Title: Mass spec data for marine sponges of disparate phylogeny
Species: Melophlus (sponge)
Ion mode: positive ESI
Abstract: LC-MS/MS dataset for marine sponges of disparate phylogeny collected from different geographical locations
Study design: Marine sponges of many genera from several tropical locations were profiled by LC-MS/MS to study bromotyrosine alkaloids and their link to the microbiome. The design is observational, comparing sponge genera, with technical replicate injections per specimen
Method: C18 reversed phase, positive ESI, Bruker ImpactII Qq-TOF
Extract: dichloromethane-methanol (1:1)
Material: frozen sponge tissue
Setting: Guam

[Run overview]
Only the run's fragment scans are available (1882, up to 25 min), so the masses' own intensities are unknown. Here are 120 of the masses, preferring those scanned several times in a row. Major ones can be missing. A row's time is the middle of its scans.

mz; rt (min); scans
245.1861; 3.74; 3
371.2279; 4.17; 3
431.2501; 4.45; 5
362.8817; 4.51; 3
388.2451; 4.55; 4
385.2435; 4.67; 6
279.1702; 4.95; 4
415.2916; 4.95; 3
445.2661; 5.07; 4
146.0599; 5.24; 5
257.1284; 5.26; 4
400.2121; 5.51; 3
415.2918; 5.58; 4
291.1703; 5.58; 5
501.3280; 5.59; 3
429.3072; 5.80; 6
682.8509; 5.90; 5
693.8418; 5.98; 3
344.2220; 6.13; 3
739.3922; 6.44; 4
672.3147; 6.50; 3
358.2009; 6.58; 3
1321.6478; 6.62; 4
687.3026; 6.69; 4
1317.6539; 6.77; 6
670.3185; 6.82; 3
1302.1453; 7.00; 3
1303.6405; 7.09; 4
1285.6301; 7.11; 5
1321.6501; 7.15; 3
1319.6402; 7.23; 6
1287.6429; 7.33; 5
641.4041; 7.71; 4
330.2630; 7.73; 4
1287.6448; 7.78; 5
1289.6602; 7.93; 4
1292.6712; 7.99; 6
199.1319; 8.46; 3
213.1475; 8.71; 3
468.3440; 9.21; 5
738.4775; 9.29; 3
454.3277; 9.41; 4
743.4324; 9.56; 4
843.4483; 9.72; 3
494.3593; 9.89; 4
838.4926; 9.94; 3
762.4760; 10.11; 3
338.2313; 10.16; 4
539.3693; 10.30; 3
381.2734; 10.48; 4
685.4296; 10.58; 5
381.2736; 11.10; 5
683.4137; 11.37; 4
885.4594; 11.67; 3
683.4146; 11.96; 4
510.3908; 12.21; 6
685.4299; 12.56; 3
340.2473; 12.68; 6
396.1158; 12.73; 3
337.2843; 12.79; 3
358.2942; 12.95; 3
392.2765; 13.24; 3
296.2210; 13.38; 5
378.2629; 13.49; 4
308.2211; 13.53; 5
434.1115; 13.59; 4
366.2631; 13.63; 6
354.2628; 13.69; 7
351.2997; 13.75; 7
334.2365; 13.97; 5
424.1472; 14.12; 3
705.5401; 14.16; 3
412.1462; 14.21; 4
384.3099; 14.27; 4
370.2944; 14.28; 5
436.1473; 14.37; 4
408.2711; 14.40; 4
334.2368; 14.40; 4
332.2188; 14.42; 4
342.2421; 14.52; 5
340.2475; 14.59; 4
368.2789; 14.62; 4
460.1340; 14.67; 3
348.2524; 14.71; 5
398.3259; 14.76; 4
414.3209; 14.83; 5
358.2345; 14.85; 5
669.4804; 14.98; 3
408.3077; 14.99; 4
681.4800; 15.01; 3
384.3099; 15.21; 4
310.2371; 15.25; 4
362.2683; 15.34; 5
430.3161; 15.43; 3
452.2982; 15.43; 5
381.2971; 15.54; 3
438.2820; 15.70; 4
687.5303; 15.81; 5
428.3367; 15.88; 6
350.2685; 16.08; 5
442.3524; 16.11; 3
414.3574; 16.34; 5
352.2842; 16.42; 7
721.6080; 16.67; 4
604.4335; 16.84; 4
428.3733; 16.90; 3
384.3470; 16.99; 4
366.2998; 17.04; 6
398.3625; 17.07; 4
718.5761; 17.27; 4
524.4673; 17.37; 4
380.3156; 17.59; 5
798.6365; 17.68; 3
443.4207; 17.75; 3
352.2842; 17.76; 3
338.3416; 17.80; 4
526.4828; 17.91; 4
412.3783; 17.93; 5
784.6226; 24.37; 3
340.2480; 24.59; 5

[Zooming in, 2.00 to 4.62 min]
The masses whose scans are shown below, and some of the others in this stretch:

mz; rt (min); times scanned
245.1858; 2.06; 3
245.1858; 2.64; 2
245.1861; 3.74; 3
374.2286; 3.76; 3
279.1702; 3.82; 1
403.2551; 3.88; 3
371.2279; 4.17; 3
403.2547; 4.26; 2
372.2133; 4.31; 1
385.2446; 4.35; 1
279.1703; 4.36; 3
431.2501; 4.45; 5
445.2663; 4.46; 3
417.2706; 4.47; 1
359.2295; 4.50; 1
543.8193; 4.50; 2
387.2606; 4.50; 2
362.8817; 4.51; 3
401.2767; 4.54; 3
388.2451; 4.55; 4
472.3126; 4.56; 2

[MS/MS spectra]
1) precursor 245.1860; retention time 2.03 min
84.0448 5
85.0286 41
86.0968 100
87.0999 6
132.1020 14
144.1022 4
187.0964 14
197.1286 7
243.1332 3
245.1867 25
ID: Likely H-Ile-Leu-OH, CCC(C)C(N)C(=O)NC(CC(C)C)C(=O)O or a close isomer (C12H24N2O3, [M+H]+). Class: Carboxylic acids and derivatives.
Peak formulas, by exact mass:
  84.0448: C4H6NO+
  85.0286: C4H5O2+
  86.0968: C5H12N+
  132.1020: C6H14NO2+
  144.1022: C7H14NO2+
  197.1286: C10H17N2O2+
  245.1867: precursor

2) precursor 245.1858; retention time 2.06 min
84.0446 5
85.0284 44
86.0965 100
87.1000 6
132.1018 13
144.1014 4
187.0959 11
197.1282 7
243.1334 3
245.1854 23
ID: Likely H-Ile-Leu-OH, CCC(C)C(N)C(=O)NC(CC(C)C)C(=O)O or a close isomer (C12H24N2O3, [M+H]+). Class: Carboxylic acids and derivatives.
Peak formulas, by exact mass:
  84.0446: C4H6NO+
  85.0284: C4H5O2+
  86.0965: C5H12N+
  132.1018: C6H14NO2+
  197.1282: C10H17N2O2+
  245.1854: precursor

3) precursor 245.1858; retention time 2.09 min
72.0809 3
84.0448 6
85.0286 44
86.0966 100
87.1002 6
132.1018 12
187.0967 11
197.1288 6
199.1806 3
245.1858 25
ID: Likely H-Ile-Leu-OH, CCC(C)C(N)C(=O)NC(CC(C)C)C(=O)O or a close isomer (C12H24N2O3, [M+H]+). Class: Carboxylic acids and derivatives.
Peak formulas, by exact mass:
  84.0448: C4H6NO+
  85.0286: C4H5O2+
  86.0966: C5H12N+
  132.1018: C6H14NO2+
  197.1288: C10H17N2O2+
  245.1858: precursor

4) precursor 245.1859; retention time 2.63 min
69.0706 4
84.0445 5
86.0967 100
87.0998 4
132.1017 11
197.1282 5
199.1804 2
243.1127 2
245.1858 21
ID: Likely Leucylleucine, CC(C)CC(N)C(=O)NC(CC(C)C)C(=O)O or a close isomer (C12H24N2O3, [M+H]+). Class: Carboxylic acids and derivatives.
Chance of each structure for C12H24N2O3 [M+H]+:
  Leucylleucine, CC(C)CC(N)C(=O)NC(CC(C)C)C(=O)O 0.11
  H-Leu-Ile-OH, CCC(C)C(NC(=O)C(N)CC(C)C)C(=O)O 0.11
  H-Ile-Leu-OH, CCC(C)C(N)C(=O)NC(CC(C)C)C(=O)O 0.06
  Isoleucylisoleucine, CCC(C)C(N)C(=O)NC(C(=O)O)C(C)CC 0.03
  not listed 0.69
Peak formulas, by exact mass:
  84.0445: C4H6NO+
  86.0967: C5H12N+
  132.1017: C6H14NO2+
  197.1282: C10H17N2O2+
  245.1858: precursor

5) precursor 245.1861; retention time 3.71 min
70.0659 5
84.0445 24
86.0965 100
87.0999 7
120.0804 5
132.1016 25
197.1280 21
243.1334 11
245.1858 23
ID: Likely Leucylleucine, CC(C)CC(N)C(=O)NC(CC(C)C)C(=O)O or a close isomer (C12H24N2O3, [M+H]+). Class: Carboxylic acids and derivatives.
Chance of each structure for C12H24N2O3 [M+H]+:
  Leucylleucine, CC(C)CC(N)C(=O)NC(CC(C)C)C(=O)O 0.20
  H-Leu-Ile-OH, CCC(C)C(NC(=O)C(N)CC(C)C)C(=O)O 0.11
  H-Ile-Leu-OH, CCC(C)C(N)C(=O)NC(CC(C)C)C(=O)O 0.06
  Isoleucylisoleucine, CCC(C)C(N)C(=O)NC(C(=O)O)C(C)CC 0.03
  not listed 0.60
Peak formulas, by exact mass:
  70.0659: C4H8N+
  84.0445: C4H6NO+
  86.0965: C5H12N+
  120.0804: C8H10N+
  132.1016: C6H14NO2+
  197.1280: C10H17N2O2+
  245.1858: precursor

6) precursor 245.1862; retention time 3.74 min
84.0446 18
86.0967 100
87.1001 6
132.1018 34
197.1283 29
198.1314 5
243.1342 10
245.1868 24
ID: Likely Leucylleucine, CC(C)CC(N)C(=O)NC(CC(C)C)C(=O)O or a close isomer (C12H24N2O3, [M+H]+). Class: Carboxylic acids and derivatives.
Chance of each structure for C12H24N2O3 [M+H]+:
  Leucylleucine, CC(C)CC(N)C(=O)NC(CC(C)C)C(=O)O 0.20
  H-Leu-Ile-OH, CCC(C)C(NC(=O)C(N)CC(C)C)C(=O)O 0.11
  H-Ile-Leu-OH, CCC(C)C(N)C(=O)NC(CC(C)C)C(=O)O 0.06
  Isoleucylisoleucine, CCC(C)C(N)C(=O)NC(C(=O)O)C(C)CC 0.03
  not listed 0.60
Peak formulas, by exact mass:
  84.0446: C4H6NO+
  86.0967: C5H12N+
  132.1018: C6H14NO2+
  197.1283: C10H17N2O2+
  245.1868: precursor

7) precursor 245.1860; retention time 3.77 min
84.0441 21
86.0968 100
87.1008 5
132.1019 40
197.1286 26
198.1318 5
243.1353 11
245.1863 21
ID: Likely Leucylleucine, CC(C)CC(N)C(=O)NC(CC(C)C)C(=O)O or a close isomer (C12H24N2O3, [M+H]+). Class: Carboxylic acids and derivatives.
Chance of each structure for C12H24N2O3 [M+H]+:
  Leucylleucine, CC(C)CC(N)C(=O)NC(CC(C)C)C(=O)O 0.20
  H-Leu-Ile-OH, CCC(C)C(NC(=O)C(N)CC(C)C)C(=O)O 0.11
  H-Ile-Leu-OH, CCC(C)C(N)C(=O)NC(CC(C)C)C(=O)O 0.06
  Isoleucylisoleucine, CCC(C)C(N)C(=O)NC(C(=O)O)C(C)CC 0.03
  not listed 0.60
Peak formulas, by exact mass:
  84.0441: C4H6NO+
  86.0968: C5H12N+
  132.1019: C6H14NO2+
  197.1286: C10H17N2O2+
  245.1863: precursor

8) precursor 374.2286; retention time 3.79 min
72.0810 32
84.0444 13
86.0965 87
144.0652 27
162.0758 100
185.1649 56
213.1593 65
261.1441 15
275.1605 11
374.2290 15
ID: Ion C17H32N3O6+, likely [M+H]+ of C17H31N3O6; structure open.
Peak formulas, by exact mass:
  72.0810: C4H10N+
  84.0444: C4H6NO+
  86.0965: C5H12N+
  144.0652: C6H10NO3+
  162.0758: C6H12NO4+
  185.1649: C10H21N2O+
  213.1593: C11H21N2O2+
  261.1441: C11H21N2O5+
  275.1605: C12H23N2O5+
  374.2290: precursor

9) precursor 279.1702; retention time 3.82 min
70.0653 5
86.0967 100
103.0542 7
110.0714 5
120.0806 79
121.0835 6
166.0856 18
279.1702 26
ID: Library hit: H-Leu-Phe-OH; C15H22N2O3; [M+H]+; CC(C)CC(N)C(=O)NC(Cc1ccccc1)C(=O)O. Stereochemistry is not determined. Class: Organic acids and derivatives / Carboxylic acids and derivatives.
Peak formulas, by exact mass:
  86.0967: C5H12N+
  103.0542: C8H7+
  120.0806: C8H10N+
  166.0856: C9H12NO2+
  279.1702: precursor

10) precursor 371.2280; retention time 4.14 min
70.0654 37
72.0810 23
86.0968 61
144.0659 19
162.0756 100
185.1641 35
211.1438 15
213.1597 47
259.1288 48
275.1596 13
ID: Candidate ion formulas, none certain: C17H31N4O5+ 0.14. Low-mass fragments fit 144.0659 C6H10NO3+, 86.0968 C5H12N+, 72.0810 C4H10N+, 70.0654 C4H8N+. Often a marker: 86.0968 (leucine or isoleucine immonium), 70.0654 (proline immonium); isomers are possible.

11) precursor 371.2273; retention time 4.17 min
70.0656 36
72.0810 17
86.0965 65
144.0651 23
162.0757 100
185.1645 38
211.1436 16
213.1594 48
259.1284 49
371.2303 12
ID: Candidate ion formulas, none certain: C17H31N4O5+ 0.13. Low-mass fragments fit 144.0651 C6H10NO3+, 86.0965 C5H12N+, 72.0810 C4H10N+, 70.0656 C4H8N+. Often a marker: 86.0965 (leucine or isoleucine immonium), 70.0656 (proline immonium); isomers are possible.

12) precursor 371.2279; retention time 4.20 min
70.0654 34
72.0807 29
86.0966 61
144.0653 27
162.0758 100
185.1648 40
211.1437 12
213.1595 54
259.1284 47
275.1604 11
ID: Candidate ion formulas, none certain: C17H31N4O5+ 0.16. Low-mass fragments fit 144.0653 C6H10NO3+, 86.0966 C5H12N+, 72.0807 C4H10N+, 70.0654 C4H8N+. Often a marker: 86.0966 (leucine or isoleucine immonium), 70.0654 (proline immonium); isomers are possible.

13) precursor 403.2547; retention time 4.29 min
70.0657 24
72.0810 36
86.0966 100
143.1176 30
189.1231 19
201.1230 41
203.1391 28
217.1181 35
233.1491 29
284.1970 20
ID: Tentative composition C18H35N4O6+.
Peak formulas, by exact mass:
  70.0657: C4H8N+
  72.0810: C4H10N+
  86.0966: C5H12N+
  143.1176: C7H15N2O+
  189.1231: C8H17N2O3+
  201.1230: C9H17N2O3+
  203.1391: C9H19N2O3+
  217.1181: C9H17N2O4+
  233.1491: C10H21N2O4+
  284.1970: C14H26N3O3+

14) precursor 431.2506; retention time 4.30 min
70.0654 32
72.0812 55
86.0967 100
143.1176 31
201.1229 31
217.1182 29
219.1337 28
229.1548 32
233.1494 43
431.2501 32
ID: Ion C19H35N4O7+, likely [M+H]+ of C19H34N4O7; structure open. A better scan would help confirm this.
Peak formulas, by exact mass:
  70.0654: C4H8N+
  72.0812: C4H10N+
  86.0967: C5H12N+
  143.1176: C7H15N2O+
  201.1229: C9H17N2O3+
  217.1182: C9H17N2O4+
  219.1337: C9H19N2O4+
  229.1548: C11H21N2O3+
  233.1494: C10H21N2O4+
  431.2501: precursor

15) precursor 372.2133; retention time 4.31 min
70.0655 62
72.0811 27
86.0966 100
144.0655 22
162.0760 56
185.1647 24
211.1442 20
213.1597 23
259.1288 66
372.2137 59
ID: Ion C17H30N3O6+, likely [M+H]+ of C17H29N3O6; structure open.
Peak formulas, by exact mass:
  70.0655: C4H8N+
  72.0811: C4H10N+
  86.0966: C5H12N+
  144.0655: C6H10NO3+
  162.0760: C6H12NO4+
  185.1647: C10H21N2O+
  211.1442: C11H19N2O2+
  213.1597: C11H21N2O2+
  259.1288: C11H19N2O5+
  372.2137: precursor

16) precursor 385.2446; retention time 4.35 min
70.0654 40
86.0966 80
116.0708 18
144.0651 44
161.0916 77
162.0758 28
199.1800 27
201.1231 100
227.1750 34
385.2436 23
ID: Tentative composition C18H33N4O5+. A better scan would help confirm this.
Peak formulas, by exact mass:
  70.0654: C4H8N+
  86.0966: C5H12N+
  116.0708: C5H10NO2+
  144.0651: C6H10NO3+
  161.0916: C6H13N2O3+
  162.0758: C6H12NO4+
  199.1800: C11H23N2O+
  201.1231: C9H17N2O3+
  227.1750: C12H23N2O2+
  385.2436: precursor

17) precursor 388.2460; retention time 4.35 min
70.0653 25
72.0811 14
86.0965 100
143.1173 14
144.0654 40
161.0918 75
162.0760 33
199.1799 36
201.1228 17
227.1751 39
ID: Tentative composition C18H34N3O6+.
Peak formulas, by exact mass:
  70.0653: C4H8N+
  72.0811: C4H10N+
  86.0965: C5H12N+
  143.1173: C7H15N2O+
  144.0654: C6H10NO3+
  161.0918: C6H13N2O3+
  162.0760: C6H12NO4+
  199.1799: C11H23N2O+
  201.1228: C9H17N2O3+
  227.1751: C12H23N2O2+

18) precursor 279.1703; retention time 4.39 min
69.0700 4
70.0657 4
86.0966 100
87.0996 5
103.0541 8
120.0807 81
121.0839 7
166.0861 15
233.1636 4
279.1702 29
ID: [M+H]+ of H-Leu-Phe-OH (C15H22N2O3); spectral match. CC(C)CC(N)C(=O)NC(Cc1ccccc1)C(=O)O A positional isomer or stereoisomer could give the same spectrum. Belongs to Carboxylic acids and derivatives.
Peak formulas, by exact mass:
  69.0700: C5H9+
  70.0657: C4H8N+
  86.0966: C5H12N+
  120.0807: C8H10N+
  166.0861: C9H12NO2+
  279.1702: precursor

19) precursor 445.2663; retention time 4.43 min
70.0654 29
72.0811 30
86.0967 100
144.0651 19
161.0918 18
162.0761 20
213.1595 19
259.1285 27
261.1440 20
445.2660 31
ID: Low-mass fragments fit 144.0651 C6H10NO3+, 86.0967 C5H12N+, 72.0811 C4H10N+, 70.0654 C4H8N+. Often a marker: 86.0967 (leucine or isoleucine immonium), 70.0654 (proline immonium); isomers are possible.

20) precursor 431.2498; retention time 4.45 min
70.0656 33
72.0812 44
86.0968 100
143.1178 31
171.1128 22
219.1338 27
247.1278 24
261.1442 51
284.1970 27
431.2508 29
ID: Tentative composition C19H35N4O7+.
Peak formulas, by exact mass:
  70.0656: C4H8N+
  72.0812: C4H10N+
  86.0968: C5H12N+
  143.1178: C7H15N2O+
  171.1128: C8H15N2O2+
  219.1338: C9H19N2O4+
  247.1278: C10H19N2O5+
  261.1442: C11H21N2O5+
  284.1970: C14H26N3O3+
  431.2508: precursor

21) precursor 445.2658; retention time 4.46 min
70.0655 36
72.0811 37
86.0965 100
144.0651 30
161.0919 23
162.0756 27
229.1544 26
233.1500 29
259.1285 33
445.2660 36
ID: Low-mass fragments fit 144.0651 C6H10NO3+, 86.0965 C5H12N+, 72.0811 C4H10N+, 70.0655 C4H8N+. Often a marker: 86.0965 (leucine or isoleucine immonium), 70.0655 (proline immonium); isomers are possible.

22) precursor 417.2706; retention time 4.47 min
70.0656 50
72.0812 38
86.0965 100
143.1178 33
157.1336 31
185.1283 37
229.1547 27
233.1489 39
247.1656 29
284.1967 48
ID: Ion C19H37N4O6+, likely [M+H]+ of C19H36N4O6; structure open. Class: Polypeptides.
Peak formulas, by exact mass:
  70.0656: C4H8N+
  72.0812: C4H10N+
  86.0965: C5H12N+
  143.1178: C7H15N2O+
  157.1336: C8H17N2O+
  185.1283: C9H17N2O2+
  229.1547: C11H21N2O3+
  233.1489: C10H21N2O4+
  247.1656: C11H23N2O4+
  284.1967: C14H26N3O3+

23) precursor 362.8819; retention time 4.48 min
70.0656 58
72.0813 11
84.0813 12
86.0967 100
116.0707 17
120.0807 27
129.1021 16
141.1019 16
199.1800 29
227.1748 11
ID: Low-mass fragments fit 120.0807 C8H10N+, 116.0707 C5H10NO2+, 86.0967 C5H12N+, 84.0813 C5H10N+, 72.0813 C4H10N+, 70.0656 C4H8N+. Often a marker: 120.0807 (phenylalanine immonium), 86.0967 (leucine or isoleucine immonium), 70.0656 (proline immonium); isomers are possible.

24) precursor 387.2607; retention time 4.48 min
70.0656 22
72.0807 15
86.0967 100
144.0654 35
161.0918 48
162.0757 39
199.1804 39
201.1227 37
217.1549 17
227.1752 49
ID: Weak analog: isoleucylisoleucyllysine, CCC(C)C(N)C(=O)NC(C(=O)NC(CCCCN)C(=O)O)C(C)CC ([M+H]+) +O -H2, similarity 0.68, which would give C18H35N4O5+. Low-mass fragments fit 144.0654 C6H10NO3+, 86.0967 C5H12N+, 72.0807 C4H10N+, 70.0656 C4H8N+. Often a marker: 86.0967 (leucine or isoleucine immonium), 70.0656 (proline immonium); isomers are possible.

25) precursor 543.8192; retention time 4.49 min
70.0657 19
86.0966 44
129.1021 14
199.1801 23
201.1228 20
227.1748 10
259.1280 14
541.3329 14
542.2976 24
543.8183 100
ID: Low-mass fragments fit 86.0966 C5H12N+, 70.0657 C4H8N+. Often a marker: 86.0966 (leucine or isoleucine immonium), 70.0657 (proline immonium); isomers are possible.

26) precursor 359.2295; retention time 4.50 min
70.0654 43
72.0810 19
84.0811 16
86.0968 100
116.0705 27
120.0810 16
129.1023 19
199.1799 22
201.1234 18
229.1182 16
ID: Ion C16H31N4O5+, likely [M+H]+ of C16H30N4O5; structure open. Class: Polypeptides.
Peak formulas, by exact mass:
  70.0654: C4H8N+
  72.0810: C4H10N+
  84.0811: C5H10N+
  86.0968: C5H12N+
  116.0705: C5H10NO2+
  120.0810: C8H10N+
  129.1023: C6H13N2O+
  199.1799: C11H23N2O+
  201.1234: C9H17N2O3+
  229.1182: C10H17N2O4+

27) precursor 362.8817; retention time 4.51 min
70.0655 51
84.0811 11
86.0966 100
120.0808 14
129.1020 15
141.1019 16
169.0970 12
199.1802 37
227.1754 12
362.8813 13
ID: Low-mass fragments fit 120.0808 C8H10N+, 86.0966 C5H12N+, 84.0811 C5H10N+, 70.0655 C4H8N+. Often a marker: 86.0966 (leucine or isoleucine immonium), 70.0655 (proline immonium); isomers are possible.

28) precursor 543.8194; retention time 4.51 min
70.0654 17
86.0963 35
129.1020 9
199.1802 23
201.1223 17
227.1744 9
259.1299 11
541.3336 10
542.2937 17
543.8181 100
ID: Low-mass fragments fit 86.0963 C5H12N+, 70.0654 C4H8N+. Often a marker: 86.0963 (leucine or isoleucine immonium), 70.0654 (proline immonium); isomers are possible.

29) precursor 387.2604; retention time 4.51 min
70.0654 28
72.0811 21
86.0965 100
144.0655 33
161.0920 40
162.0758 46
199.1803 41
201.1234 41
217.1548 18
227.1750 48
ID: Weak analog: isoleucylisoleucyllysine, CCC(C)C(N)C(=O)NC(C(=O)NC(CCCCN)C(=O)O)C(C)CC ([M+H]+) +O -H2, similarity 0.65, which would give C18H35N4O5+. Low-mass fragments fit 144.0655 C6H10NO3+, 86.0965 C5H12N+, 72.0811 C4H10N+, 70.0654 C4H8N+. Often a marker: 86.0965 (leucine or isoleucine immonium), 70.0654 (proline immonium); isomers are possible.

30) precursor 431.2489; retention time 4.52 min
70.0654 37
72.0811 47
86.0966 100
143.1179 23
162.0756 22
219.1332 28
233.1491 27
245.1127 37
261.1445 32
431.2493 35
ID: Tentative composition C19H35N4O7+.
Peak formulas, by exact mass:
  70.0654: C4H8N+
  72.0811: C4H10N+
  86.0966: C5H12N+
  143.1179: C7H15N2O+
  162.0756: C6H12NO4+
  219.1332: C9H19N2O4+
  233.1491: C10H21N2O4+
  245.1127: C10H17N2O5+
  261.1445: C11H21N2O5+
  431.2493: precursor

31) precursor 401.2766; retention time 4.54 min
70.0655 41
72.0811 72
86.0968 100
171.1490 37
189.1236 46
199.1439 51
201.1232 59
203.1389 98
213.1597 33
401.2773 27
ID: Ion C19H37N4O5+, likely [M+H]+ of C19H36N4O5; structure open.
Peak formulas, by exact mass:
  70.0655: C4H8N+
  72.0811: C4H10N+
  86.0968: C5H12N+
  171.1490: C9H19N2O+
  189.1236: C8H17N2O3+
  199.1439: C10H19N2O2+
  201.1232: C9H17N2O3+
  203.1389: C9H19N2O3+
  213.1597: C11H21N2O2+
  401.2773: precursor

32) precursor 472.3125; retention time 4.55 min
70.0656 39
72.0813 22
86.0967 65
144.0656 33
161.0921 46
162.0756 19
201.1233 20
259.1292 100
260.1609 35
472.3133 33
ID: Tentative composition C22H42N5O6+.
Peak formulas, by exact mass:
  70.0656: C4H8N+
  72.0813: C4H10N+
  86.0967: C5H12N+
  144.0656: C6H10NO3+
  161.0921: C6H13N2O3+
  162.0756: C6H12NO4+
  201.1233: C9H17N2O3+
  259.1292: C11H19N2O5+
  260.1609: C11H22N3O4+
  472.3133: precursor

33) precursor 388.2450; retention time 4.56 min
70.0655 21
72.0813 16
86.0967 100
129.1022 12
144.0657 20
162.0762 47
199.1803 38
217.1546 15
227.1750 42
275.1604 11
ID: Tentative composition C18H34N3O6+.
Peak formulas, by exact mass:
  70.0655: C4H8N+
  72.0813: C4H10N+
  86.0967: C5H12N+
  129.1022: C6H13N2O+
  144.0657: C6H10NO3+
  162.0762: C6H12NO4+
  199.1803: C11H23N2O+
  217.1546: C10H21N2O3+
  227.1750: C12H23N2O2+
  275.1604: C12H23N2O5+

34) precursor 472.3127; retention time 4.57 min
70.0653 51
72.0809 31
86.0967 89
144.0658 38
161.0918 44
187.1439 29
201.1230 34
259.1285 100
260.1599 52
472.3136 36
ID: Tentative composition C22H42N5O6+.
Peak formulas, by exact mass:
  70.0653: C4H8N+
  72.0809: C4H10N+
  86.0967: C5H12N+
  144.0658: C6H10NO3+
  161.0918: C6H13N2O3+
  187.1439: C9H19N2O2+
  201.1230: C9H17N2O3+
  259.1285: C11H19N2O5+
  260.1599: C11H22N3O4+
  472.3136: precursor

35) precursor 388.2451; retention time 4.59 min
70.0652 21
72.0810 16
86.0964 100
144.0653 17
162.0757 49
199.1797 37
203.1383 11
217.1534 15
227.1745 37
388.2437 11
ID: Tentative composition C18H34N3O6+.
Peak formulas, by exact mass:
  70.0652: C4H8N+
  72.0810: C4H10N+
  86.0964: C5H12N+
  144.0653: C6H10NO3+
  162.0757: C6H12NO4+
  199.1797: C11H23N2O+
  203.1383: C9H19N2O3+
  217.1534: C10H21N2O3+
  227.1745: C12H23N2O2+
  388.2437: precursor

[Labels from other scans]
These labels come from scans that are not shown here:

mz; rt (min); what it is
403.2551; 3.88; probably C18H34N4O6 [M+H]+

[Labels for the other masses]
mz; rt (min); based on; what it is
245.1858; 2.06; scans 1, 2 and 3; likely H-Ile-Leu-OH or an isomer, C12H24N2O3 [M+H]+
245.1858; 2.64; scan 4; likely Leucylleucine or an isomer, C12H24N2O3 [M+H]+
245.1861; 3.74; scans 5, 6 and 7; likely Leucylleucine or an isomer, C12H24N2O3 [M+H]+
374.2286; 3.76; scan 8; probably C17H31N3O6 [M+H]+
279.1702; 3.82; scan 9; putatively H-Leu-Phe-OH or an isomer, C15H22N2O3 [M+H]+
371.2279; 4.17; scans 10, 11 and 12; unassigned
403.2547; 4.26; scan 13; tentatively C18H35N4O6+
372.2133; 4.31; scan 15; probably C17H29N3O6 [M+H]+
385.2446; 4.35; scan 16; tentatively C18H33N4O5+
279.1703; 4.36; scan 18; putatively H-Leu-Phe-OH or an isomer, C15H22N2O3 [M+H]+
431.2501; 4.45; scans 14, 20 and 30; probably C19H34N4O7 [M+H]+
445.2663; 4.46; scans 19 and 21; unassigned
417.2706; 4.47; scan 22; probably C19H36N4O6 [M+H]+
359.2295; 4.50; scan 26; probably C16H30N4O5 [M+H]+
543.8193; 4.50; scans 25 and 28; unassigned
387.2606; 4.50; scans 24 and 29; unassigned
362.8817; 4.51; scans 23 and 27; unassigned
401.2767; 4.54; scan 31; probably C19H36N4O5 [M+H]+
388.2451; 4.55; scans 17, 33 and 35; tentatively C18H34N3O6+
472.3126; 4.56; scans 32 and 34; tentatively C22H42N5O6+